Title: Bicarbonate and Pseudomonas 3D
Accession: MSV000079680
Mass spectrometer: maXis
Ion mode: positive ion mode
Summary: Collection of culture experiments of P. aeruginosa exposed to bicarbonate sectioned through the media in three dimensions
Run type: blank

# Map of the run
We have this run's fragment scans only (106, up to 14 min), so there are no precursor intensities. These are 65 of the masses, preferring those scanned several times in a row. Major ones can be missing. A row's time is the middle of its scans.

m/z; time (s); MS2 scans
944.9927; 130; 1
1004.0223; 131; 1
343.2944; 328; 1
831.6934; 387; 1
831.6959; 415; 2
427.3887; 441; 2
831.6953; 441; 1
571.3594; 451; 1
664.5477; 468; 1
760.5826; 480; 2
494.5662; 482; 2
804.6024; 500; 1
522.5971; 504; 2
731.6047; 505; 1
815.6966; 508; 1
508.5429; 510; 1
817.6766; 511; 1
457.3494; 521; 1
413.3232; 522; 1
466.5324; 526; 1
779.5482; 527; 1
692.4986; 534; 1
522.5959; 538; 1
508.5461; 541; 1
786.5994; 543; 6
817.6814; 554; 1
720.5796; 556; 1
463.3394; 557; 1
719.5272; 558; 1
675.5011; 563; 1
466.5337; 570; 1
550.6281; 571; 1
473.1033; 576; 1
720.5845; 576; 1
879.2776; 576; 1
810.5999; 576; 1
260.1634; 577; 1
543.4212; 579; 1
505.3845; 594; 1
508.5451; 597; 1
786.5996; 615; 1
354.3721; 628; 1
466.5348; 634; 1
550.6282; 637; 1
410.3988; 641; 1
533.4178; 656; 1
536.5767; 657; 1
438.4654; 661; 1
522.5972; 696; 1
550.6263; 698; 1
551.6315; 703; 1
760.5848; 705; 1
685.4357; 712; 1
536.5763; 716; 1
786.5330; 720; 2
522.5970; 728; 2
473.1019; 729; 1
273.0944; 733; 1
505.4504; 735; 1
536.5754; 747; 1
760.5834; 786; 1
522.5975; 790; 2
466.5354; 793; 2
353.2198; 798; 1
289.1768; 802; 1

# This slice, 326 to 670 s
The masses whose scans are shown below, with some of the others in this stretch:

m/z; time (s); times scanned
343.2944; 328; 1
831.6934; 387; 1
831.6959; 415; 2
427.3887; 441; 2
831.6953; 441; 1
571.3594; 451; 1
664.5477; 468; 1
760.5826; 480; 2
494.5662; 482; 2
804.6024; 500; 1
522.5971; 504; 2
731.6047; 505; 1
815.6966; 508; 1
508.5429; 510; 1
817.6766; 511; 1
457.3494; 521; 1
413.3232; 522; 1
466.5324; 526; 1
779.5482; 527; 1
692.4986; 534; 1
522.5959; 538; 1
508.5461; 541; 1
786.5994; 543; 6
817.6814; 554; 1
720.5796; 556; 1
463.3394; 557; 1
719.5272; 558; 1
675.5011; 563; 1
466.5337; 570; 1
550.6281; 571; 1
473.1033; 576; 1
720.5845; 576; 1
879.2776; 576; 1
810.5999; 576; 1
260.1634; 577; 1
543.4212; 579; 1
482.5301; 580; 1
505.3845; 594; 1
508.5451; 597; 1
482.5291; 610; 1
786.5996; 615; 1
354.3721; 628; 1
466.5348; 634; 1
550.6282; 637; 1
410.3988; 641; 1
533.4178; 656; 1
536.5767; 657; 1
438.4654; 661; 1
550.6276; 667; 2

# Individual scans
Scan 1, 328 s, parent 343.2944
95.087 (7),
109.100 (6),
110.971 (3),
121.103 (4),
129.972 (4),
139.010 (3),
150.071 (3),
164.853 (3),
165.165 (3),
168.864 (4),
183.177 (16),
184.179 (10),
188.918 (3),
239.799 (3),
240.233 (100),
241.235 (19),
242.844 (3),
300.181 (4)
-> Composition C19H39N2O3+; not identified further. Class: Carboxylic acids and derivatives. This scan alone may not settle the call.
Peaks: 240.233: C15H30NO+ loss of C4H9NO2; 109.100: C8H13+

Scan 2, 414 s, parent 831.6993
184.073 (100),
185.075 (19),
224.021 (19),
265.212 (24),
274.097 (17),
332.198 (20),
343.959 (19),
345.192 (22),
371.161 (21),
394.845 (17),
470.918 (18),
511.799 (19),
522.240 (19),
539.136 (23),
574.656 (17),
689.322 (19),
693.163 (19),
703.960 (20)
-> Best ion formula, uncertain: C47H96N2O7P+. This scan alone may not settle the call. Much of the strong signal is not assigned to this ion.

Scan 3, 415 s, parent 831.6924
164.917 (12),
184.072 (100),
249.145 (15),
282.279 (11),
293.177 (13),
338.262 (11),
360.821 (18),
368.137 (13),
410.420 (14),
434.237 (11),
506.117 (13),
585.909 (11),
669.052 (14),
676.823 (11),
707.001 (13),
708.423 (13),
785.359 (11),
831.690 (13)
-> Best ion formula, uncertain: C47H96N2O7P+. This scan alone may not settle the call.

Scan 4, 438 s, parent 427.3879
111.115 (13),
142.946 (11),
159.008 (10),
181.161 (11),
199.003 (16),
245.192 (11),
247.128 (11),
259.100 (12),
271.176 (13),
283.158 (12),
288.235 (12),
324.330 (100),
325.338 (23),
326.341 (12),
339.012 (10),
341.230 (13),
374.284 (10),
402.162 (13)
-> Best ion formula, uncertain: C25H51N2O3+. This scan alone may not settle the call. Much of the strong signal is not assigned to this ion.

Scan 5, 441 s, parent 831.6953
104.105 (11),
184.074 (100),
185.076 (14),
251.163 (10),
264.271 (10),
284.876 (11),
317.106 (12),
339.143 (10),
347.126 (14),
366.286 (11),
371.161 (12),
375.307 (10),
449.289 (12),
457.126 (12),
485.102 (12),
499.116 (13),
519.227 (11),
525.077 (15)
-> Likely the lipid SM 42:1;O3 (C47H95N2O7P, [M+H]+).

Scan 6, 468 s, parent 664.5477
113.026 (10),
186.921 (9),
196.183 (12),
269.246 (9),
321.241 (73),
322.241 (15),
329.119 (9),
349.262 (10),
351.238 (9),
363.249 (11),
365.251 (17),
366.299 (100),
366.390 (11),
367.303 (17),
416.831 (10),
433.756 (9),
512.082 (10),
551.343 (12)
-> Best ion formula, uncertain: C40H74NO6+. This scan alone may not settle the call.
Peaks: 366.299: C22H40NO3+; 349.262: C21H35NO3+•; 321.241: C20H33O3+; 269.246: C17H33O2+

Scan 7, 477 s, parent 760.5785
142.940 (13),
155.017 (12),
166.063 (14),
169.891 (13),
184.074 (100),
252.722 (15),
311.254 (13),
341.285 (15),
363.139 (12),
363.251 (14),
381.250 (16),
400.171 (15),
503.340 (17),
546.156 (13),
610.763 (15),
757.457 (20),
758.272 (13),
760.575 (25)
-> Best ion formula, uncertain: C42H83NO8P+. This scan alone may not settle the call.

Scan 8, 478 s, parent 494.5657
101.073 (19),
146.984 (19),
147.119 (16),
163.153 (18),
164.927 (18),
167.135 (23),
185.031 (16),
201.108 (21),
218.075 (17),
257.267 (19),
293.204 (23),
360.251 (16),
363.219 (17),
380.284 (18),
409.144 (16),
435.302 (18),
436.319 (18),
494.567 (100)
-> Best ion formula, uncertain: C34H72N+. Much of the strong signal is not assigned to this ion.

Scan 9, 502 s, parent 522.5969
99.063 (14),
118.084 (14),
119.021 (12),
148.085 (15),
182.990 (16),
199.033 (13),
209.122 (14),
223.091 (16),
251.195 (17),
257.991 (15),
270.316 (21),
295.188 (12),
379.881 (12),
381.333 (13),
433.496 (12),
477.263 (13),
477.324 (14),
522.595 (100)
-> Best ion formula, uncertain: C36H76N+. Much of the strong signal is not assigned to this ion.

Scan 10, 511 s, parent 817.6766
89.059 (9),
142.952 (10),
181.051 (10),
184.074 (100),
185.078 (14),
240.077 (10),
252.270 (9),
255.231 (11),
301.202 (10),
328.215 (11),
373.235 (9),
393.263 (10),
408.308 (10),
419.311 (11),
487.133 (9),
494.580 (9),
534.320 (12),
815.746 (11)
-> Likely the lipid PC O-38:2 (C46H90NO7P, [M+NH4]+). This scan alone may not settle the call.
Peaks: 408.308: C24H42NO4+; 255.231: C16H31O2+; 240.077: C11H15NO3P+; 184.074: C5H15NO4P+; 142.952: C4O4P+

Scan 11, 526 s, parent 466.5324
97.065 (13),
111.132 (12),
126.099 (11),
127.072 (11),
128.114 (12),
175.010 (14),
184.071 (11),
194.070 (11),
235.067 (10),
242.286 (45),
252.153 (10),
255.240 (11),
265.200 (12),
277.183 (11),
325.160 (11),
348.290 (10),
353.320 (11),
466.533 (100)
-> Best ion formula, uncertain: C32H68N+. This scan alone may not settle the call. Much of the strong signal is not assigned to this ion.

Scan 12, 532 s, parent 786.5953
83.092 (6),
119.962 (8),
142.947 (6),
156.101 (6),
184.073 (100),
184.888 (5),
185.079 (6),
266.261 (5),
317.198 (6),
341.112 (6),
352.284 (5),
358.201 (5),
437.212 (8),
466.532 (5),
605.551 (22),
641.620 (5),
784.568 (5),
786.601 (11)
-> Best ion formula, uncertain: C44H85NO8P+.
Peaks: 786.601: C44H85NO8P+ (precursor); 605.551: C39H73O4+ loss of C5H12NO4P; 466.532: C32H68N+; 358.201: C21H28NO4+; 352.284: C21H38NO3+; 341.112: C16H22O6P+; 184.073: C5H15NO4P+; 156.101: C8H14NO2+

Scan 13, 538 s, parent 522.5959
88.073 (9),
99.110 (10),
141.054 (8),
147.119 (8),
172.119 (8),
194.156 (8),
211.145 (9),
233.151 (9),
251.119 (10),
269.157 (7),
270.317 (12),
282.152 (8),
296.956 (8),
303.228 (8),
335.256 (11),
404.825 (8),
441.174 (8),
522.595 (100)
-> Best ion formula, uncertain: C36H76N+.

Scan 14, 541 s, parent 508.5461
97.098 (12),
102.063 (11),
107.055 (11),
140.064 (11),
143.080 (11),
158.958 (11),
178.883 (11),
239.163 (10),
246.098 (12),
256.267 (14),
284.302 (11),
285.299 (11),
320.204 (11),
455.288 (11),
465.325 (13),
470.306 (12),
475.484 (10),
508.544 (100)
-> Best ion formula, uncertain: C34H70NO+. This scan alone may not settle the call. Much of the strong signal is not assigned to this ion.

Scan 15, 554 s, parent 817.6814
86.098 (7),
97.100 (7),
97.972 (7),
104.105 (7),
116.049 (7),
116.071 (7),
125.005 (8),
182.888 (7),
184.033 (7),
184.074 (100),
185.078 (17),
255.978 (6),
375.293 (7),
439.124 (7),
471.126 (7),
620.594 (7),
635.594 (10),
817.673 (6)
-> Likely the lipid PC O-38:2 (C46H90NO7P, [M+NH4]+).
Peaks: 817.673: C46H94N2O7P+ (precursor); 635.594: C41H79O4+ loss of C5H15N2O3P; 620.594: C40H78NO3+ loss of C6H16NO4P; 116.071: C5H10NO2+; 116.049: C8H6N+; 97.100: C7H13+

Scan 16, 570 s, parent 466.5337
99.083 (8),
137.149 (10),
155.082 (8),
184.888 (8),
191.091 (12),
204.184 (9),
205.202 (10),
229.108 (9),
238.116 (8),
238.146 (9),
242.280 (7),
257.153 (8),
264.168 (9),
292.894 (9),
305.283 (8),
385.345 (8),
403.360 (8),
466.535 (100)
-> Best ion formula, uncertain: C32H68N+. This scan alone may not settle the call.

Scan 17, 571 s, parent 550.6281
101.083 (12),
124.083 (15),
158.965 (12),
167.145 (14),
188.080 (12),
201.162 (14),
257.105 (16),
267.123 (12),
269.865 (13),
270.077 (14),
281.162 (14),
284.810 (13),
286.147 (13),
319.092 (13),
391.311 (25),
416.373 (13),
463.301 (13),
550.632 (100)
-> Best ion formula, uncertain: C38H80N+. Much of the strong signal is not assigned to this ion.

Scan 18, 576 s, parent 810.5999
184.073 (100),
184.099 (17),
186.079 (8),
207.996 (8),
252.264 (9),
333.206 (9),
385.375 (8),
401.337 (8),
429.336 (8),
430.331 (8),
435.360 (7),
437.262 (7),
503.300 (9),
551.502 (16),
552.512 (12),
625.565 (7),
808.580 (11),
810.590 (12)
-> Likely the lipid PC 38:4 (C46H84NO8P, [M+H]+).
Peaks: 810.590: C46H85NO8P+ (precursor); 625.565: C39H78O3P+ loss of C7H7NO5; 552.512: C38H66NO+; 551.502: C35H67O4+; 430.331: C27H44NO3+; 429.336: C28H45O3+; 333.206: C20H29O4+; 184.073: C5H15NO4P+

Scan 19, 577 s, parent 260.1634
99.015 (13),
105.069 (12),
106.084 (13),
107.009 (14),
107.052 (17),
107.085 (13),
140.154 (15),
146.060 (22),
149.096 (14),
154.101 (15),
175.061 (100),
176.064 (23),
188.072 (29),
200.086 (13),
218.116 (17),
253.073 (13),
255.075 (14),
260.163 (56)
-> C16H22NO2+; most likely C16H21NO2 as [M+H]+. No structure assigned.

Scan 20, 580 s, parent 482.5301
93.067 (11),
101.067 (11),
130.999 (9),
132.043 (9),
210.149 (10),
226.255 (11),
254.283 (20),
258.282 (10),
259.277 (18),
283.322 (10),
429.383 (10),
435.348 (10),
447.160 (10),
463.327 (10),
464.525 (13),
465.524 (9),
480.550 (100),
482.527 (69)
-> Best ion formula, uncertain: C32H68NO+. This scan alone may not settle the call. Much of the strong signal is not assigned to this ion.

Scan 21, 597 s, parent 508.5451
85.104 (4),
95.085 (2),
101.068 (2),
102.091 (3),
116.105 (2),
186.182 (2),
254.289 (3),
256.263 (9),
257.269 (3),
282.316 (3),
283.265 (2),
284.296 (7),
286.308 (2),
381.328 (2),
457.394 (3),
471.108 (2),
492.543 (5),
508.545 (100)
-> Best ion formula, uncertain: C34H70NO+.

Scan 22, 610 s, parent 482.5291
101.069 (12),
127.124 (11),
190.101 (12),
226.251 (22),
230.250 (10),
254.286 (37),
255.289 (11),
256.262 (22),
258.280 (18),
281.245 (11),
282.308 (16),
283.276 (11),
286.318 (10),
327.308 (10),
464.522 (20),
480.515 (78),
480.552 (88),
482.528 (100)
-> Best ion formula, uncertain: C32H68NO+. This scan alone may not settle the call.

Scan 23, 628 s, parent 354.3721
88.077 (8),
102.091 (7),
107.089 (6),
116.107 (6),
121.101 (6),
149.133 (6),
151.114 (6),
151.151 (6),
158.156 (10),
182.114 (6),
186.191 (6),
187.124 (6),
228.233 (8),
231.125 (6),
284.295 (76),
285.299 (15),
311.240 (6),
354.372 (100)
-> C23H48NO+; most likely C23H47NO as [M+H]+. No structure assigned.
Peaks: 354.372: C23H48NO+ (precursor); 284.295: C18H38NO+ loss of C5H10; 228.233: C14H30NO+ loss of C9H18; 149.133: C11H17+; 121.101: C9H13+; 116.107: C6H14NO+; 102.091: C5H12NO+
Chance of each structure for C23H47NO [M+H]+: amylamine-C18:0, CCCCCCCCCCCCCCCCCC(=O)NCCCCC (0.13); N-(3-methylbutyl)octadecanamide, CCCCCCCCCCCCCCCCCC(=O)NCCC(C)C (0.09); something else (0.78)

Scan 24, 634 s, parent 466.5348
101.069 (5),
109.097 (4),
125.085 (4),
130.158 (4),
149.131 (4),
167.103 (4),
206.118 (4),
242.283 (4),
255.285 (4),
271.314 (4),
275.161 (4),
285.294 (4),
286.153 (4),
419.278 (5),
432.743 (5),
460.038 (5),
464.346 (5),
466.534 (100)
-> Best ion formula, uncertain: C32H68N+.

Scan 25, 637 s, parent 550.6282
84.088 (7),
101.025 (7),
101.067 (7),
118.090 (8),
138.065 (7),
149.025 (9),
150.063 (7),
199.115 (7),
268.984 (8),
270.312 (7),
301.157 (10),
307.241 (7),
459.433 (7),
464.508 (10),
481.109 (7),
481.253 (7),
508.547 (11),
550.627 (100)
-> Best ion formula, uncertain: C38H80N+.

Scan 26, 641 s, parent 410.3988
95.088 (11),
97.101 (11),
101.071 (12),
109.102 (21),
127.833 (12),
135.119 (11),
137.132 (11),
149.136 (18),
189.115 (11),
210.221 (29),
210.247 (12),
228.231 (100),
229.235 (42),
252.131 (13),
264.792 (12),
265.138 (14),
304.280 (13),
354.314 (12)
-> Best ion formula, uncertain: C26H52NO2+.

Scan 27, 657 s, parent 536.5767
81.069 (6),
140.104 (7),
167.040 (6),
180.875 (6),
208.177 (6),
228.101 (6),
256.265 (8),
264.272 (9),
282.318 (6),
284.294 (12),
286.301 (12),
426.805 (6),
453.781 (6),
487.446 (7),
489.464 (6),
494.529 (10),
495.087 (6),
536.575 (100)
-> Best ion formula, uncertain: C36H74NO+.

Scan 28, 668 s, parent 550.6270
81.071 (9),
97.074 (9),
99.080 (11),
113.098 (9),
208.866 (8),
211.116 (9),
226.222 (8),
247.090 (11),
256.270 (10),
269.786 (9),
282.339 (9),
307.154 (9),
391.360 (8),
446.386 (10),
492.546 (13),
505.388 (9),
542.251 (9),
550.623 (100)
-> Best ion formula, uncertain: C38H80N+.

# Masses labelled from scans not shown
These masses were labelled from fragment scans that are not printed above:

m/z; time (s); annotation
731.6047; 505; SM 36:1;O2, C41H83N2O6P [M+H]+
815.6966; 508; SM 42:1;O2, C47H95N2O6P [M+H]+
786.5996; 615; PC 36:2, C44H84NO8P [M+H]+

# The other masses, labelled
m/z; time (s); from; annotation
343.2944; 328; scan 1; probably C19H39N2O3+
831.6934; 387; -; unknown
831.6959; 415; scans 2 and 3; tentatively C47H96N2O7P+ (the spectrum may be mixed)
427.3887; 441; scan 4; tentatively C25H51N2O3+ (the spectrum may be mixed)
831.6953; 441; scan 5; likely SM 42:1;O3, C47H95N2O7P [M+H]+
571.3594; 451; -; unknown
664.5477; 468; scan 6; tentatively C40H74NO6+
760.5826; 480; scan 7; tentatively C42H83NO8P+
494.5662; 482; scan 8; tentatively C34H72N+ (the spectrum may be mixed)
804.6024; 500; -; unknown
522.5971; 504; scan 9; tentatively C36H76N+ (the spectrum may be mixed)
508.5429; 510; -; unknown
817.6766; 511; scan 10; likely PC O-38:2, C46H90NO7P [M+NH4]+
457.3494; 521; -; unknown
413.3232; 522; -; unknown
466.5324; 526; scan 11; tentatively C32H68N+ (the spectrum may be mixed)
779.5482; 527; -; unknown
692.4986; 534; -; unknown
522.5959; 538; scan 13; tentatively C36H76N+
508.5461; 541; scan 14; tentatively C34H70NO+ (the spectrum may be mixed)
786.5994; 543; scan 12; tentatively C44H85NO8P+
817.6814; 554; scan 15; likely PC O-38:2, C46H90NO7P [M+NH4]+
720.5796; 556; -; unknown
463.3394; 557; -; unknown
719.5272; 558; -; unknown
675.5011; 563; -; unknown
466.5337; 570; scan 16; tentatively C32H68N+
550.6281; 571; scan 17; tentatively C38H80N+ (the spectrum may be mixed)
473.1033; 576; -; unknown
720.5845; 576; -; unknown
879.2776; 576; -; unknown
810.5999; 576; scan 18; likely PC 38:4, C46H84NO8P [M+H]+
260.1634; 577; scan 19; probably C16H21NO2 [M+H]+
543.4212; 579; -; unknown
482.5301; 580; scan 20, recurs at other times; tentatively C32H68NO+ (the spectrum may be mixed) (perhaps background, or a peak's tail)
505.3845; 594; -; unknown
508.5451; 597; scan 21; tentatively C34H70NO+
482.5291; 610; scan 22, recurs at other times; tentatively C32H68NO+ (perhaps background, or a peak's tail)
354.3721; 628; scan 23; probably C23H47NO [M+H]+
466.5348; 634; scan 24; tentatively C32H68N+
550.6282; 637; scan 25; tentatively C38H80N+
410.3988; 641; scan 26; tentatively C26H52NO2+
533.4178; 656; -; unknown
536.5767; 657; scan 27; tentatively C36H74NO+
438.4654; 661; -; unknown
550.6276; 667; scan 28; tentatively C38H80N+